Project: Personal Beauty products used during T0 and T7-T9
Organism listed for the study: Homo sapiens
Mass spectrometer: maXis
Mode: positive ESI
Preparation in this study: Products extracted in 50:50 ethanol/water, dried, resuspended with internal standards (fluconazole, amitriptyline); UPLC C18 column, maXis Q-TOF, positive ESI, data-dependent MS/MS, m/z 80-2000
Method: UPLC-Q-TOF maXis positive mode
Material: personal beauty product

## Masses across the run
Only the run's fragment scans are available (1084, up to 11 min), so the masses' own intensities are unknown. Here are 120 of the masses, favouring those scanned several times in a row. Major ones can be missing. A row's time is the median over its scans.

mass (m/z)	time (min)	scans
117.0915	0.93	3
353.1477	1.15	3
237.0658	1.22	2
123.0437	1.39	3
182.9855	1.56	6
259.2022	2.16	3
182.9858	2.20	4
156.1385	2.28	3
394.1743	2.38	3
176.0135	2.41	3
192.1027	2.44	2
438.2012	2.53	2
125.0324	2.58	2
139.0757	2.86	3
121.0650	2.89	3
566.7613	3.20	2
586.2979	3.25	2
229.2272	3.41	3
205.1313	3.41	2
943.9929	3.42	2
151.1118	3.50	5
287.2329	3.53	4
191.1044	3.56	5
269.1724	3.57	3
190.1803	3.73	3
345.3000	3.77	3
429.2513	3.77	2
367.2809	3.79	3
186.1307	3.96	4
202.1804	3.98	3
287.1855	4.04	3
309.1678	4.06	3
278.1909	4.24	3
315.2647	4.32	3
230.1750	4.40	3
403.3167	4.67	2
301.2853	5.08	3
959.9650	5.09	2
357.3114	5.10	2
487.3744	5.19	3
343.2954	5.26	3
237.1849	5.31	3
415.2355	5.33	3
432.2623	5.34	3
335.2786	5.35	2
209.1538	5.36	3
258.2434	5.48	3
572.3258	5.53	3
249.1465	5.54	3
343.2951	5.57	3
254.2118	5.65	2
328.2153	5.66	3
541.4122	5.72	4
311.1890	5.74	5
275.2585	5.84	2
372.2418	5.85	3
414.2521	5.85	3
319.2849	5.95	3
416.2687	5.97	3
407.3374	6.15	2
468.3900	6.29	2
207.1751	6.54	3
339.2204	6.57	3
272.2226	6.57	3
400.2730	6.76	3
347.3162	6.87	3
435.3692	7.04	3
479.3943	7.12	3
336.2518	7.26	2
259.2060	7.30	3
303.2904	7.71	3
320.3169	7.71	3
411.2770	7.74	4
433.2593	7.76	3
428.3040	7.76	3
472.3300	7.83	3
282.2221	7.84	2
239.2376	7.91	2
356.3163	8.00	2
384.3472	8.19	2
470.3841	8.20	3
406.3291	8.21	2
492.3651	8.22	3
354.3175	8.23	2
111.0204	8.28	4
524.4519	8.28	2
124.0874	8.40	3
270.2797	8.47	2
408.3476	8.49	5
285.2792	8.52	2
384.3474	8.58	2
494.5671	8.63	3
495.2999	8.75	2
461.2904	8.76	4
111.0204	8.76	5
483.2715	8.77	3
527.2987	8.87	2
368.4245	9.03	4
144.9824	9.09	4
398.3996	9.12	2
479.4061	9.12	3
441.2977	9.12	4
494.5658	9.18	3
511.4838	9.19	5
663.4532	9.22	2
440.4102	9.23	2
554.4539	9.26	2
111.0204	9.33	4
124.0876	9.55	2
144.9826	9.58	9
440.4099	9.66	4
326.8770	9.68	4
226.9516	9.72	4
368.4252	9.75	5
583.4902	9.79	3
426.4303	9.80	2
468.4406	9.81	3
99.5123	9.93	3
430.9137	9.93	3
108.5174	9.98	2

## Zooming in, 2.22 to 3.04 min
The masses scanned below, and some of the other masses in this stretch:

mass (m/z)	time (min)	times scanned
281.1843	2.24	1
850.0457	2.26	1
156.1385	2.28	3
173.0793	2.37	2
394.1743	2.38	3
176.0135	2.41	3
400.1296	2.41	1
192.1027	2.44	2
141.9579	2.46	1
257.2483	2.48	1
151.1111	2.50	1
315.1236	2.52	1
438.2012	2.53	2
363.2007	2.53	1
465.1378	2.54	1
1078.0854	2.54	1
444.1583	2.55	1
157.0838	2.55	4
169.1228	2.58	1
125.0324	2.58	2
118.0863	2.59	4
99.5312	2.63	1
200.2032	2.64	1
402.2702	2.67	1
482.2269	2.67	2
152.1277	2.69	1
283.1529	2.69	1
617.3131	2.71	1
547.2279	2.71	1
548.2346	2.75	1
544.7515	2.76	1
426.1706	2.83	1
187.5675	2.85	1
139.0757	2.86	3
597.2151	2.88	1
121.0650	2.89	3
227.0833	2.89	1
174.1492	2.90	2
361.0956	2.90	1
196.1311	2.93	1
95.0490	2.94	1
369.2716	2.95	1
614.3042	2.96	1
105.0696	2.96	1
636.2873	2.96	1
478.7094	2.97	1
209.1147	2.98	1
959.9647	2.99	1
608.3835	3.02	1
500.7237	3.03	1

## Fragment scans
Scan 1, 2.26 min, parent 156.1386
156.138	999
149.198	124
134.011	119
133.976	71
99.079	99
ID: Tentative composition C9H18NO+.

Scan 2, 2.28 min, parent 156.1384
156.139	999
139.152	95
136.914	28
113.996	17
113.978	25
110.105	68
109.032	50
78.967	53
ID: Tentative composition C9H18NO+. A better scan would help confirm this.

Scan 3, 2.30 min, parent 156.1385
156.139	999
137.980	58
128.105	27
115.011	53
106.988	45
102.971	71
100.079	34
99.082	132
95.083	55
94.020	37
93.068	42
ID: Tentative composition C9H18NO+.

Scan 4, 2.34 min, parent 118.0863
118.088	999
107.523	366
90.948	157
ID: Tentative composition C5H12NO2+. A better scan would help confirm this.

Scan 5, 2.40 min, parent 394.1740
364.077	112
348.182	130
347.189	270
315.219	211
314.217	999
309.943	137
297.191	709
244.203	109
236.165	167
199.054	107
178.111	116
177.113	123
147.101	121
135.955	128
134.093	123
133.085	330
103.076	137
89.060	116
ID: Losses from the precursor: SO3 to 314.217. Fragments with one fitting formula: 103.076 C5H11O2+, 89.060 C4H9O2+. No confident formula. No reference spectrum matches.

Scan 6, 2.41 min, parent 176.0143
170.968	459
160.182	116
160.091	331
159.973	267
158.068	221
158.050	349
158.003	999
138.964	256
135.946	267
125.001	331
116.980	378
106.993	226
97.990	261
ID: Losses from the precursor: H2O to 158.003. No confident formula. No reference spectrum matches.

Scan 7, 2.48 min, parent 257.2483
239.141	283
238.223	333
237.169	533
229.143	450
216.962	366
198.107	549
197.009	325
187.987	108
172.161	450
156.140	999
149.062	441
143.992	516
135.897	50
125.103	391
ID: Tentative composition C16H33O2+. A better scan would help confirm this. Much of the strong signal is not assigned to this ion.

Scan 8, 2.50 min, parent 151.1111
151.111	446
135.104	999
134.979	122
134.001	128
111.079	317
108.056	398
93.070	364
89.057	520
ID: Tentative composition C10H15O+.

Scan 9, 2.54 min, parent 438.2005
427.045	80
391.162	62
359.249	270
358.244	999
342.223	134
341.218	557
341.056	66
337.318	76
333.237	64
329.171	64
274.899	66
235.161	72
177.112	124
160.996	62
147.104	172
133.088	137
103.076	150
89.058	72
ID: Losses from the precursor: SO3 to 358.244. Fragments with one fitting formula: 103.076 C5H11O2+. No confident formula. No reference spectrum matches.

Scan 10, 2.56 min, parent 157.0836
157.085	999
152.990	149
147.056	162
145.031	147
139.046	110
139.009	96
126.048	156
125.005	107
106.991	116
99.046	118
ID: Tentative composition C6H14NaO3+. Another ion of the same compound would help confirm this.

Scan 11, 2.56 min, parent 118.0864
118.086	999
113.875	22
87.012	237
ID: Tentative composition C5H12NO2+. A better scan would help confirm this.

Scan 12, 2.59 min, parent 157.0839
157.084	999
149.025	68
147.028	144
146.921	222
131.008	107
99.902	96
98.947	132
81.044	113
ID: Tentative composition C6H14NaO3+. Another ion of the same compound would help confirm this.

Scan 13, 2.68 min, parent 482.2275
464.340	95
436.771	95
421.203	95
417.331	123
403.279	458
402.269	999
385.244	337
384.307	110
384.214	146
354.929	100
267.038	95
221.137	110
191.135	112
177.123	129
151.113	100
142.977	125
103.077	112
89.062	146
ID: Losses from the precursor: SO3 to 402.269. Fragments with one fitting formula: 151.113 C10H15O+, 103.077 C5H11O2+. No confident formula. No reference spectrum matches.

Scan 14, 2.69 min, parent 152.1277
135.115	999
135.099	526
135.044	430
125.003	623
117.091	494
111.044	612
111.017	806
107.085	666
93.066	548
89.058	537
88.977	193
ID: Composition C6H18NO3+; not identified further. A better scan would help confirm this. Much of the strong signal is not assigned to this ion.

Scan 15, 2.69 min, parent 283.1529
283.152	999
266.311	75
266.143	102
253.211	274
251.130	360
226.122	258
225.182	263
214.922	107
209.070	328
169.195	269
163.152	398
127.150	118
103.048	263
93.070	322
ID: Fragments with one fitting formula: 93.070 C7H9+. No confident formula. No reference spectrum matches.

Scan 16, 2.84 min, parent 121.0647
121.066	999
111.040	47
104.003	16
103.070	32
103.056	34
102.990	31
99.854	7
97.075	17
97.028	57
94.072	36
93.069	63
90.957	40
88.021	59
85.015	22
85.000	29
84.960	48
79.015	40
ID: Tentative composition C8H9O+.

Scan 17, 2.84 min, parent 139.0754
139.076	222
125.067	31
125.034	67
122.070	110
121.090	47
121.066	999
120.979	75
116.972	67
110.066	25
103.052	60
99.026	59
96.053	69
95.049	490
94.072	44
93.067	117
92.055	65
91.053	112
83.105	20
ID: C8H11O2+; most likely C8H10O2 as [M+H]+. No structure assigned. A better scan would help confirm this.
Fragment ions: 91.053 C7H7+; 95.049 C6H7O+; 121.066 C8H9O+; 139.076 precursor
Chance of each structure for C8H10O2 [M+H]+: Anisyl alcohol, COc1ccc(CO)cc1 0.10; something else 0.90

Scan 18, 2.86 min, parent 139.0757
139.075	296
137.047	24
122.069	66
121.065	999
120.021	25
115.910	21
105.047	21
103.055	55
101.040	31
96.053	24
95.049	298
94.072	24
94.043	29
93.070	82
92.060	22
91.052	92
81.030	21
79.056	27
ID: C8H11O2+; most likely C8H10O2 as [M+H]+. No structure assigned. A better scan would help confirm this.
Fragment ions: 93.070 C7H9+; 95.049 C6H7O+; 103.055 C8H7+; 121.065 C8H9O+; 139.075 precursor
Chance of each structure for C8H10O2 [M+H]+: Anisyl alcohol, COc1ccc(CO)cc1 0.10; something else 0.90

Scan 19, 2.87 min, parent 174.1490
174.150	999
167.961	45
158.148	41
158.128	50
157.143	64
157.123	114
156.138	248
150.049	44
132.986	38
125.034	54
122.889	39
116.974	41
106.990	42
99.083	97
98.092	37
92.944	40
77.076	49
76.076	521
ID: C9H20NO2+; most likely C9H19NO2 as [M+H]+. No structure assigned.
Fragment ions: 76.076 C3H10NO+; 156.138 C9H18NO+; 157.123 C9H17O2+; 174.150 precursor
Chance of each structure for C9H19NO2 [M+H]+: N-(2-hydroxypropyl)hexanamide, CCCCCC(=O)NCC(C)O 0.26; something else 0.74

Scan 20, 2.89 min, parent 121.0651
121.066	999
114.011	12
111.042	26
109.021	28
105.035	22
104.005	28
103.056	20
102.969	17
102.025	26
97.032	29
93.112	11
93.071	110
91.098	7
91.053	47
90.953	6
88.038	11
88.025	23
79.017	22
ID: Composition C8H9O+; not identified further.

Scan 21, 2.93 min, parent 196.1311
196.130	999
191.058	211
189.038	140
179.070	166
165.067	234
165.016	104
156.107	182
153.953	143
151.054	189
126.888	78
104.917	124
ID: Comes out with scan 19, and the two masses fit one molecule, C9H19NO2, as [M+H]+ there and [M+Na]+ here. That would make the ion C9H19NNaO2+.

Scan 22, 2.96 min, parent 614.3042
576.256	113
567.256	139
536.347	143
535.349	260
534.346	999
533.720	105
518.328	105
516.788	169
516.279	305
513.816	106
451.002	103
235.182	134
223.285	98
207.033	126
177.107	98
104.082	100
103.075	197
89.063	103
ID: Losses from the precursor: SO3 to 534.346. Fragments with one fitting formula: 104.082 C3H10N3O+. No confident formula. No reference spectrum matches.

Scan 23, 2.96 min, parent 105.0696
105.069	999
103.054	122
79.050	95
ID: Composition C8H9+; not identified further.

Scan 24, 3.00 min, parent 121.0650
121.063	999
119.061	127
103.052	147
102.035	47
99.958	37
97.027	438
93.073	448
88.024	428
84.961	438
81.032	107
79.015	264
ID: Tentative composition C8H9O+.

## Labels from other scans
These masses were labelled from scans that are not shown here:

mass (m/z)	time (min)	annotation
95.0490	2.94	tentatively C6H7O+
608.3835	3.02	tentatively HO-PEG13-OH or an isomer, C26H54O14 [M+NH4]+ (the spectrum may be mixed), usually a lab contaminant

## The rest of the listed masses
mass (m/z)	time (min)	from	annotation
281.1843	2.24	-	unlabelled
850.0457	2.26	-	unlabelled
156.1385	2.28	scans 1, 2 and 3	tentatively C9H18NO+
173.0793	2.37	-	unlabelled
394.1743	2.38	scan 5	unlabelled
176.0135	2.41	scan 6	unlabelled
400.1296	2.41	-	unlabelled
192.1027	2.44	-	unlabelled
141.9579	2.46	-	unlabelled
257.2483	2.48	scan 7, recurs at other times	tentatively C16H33O2+ (the spectrum may be mixed) (perhaps background, or a peak's tail)
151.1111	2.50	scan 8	tentatively C10H15O+
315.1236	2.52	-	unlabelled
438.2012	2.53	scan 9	unlabelled
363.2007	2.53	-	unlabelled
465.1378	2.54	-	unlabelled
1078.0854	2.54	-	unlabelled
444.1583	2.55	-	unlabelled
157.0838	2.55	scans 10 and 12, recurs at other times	tentatively C6H14NaO3+ (perhaps background, or a peak's tail)
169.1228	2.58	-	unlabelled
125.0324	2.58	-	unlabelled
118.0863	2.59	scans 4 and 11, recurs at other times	tentatively C5H12NO2+ (perhaps background, or a peak's tail)
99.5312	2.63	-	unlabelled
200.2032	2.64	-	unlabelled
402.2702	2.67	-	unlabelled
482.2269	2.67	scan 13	unlabelled
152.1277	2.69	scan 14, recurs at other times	probably C6H18NO3+ (the spectrum may be mixed) (perhaps background, or a peak's tail)
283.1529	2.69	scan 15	unlabelled
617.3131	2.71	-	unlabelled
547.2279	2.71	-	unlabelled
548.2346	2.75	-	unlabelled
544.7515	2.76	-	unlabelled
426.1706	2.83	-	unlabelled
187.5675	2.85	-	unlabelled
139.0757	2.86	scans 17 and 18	probably C8H10O2 [M+H]+
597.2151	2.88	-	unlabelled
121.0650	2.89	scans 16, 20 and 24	tentatively C8H9O+
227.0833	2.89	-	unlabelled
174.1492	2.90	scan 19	probably C9H19NO2 [M+H]+
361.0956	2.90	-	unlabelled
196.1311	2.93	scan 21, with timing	probably [M+Na]+ of the molecule that gives 174.1492 (C9H19NO2)
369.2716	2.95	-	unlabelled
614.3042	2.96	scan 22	unlabelled
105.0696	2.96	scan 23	probably C8H9+
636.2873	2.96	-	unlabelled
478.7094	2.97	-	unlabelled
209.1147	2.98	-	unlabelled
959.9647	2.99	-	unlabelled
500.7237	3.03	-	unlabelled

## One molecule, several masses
- At 2.90 min, 2 masses probably come from one molecule, C9H19NO2: 174.1492 [M+H]+ and 196.1311 [M+Na]+.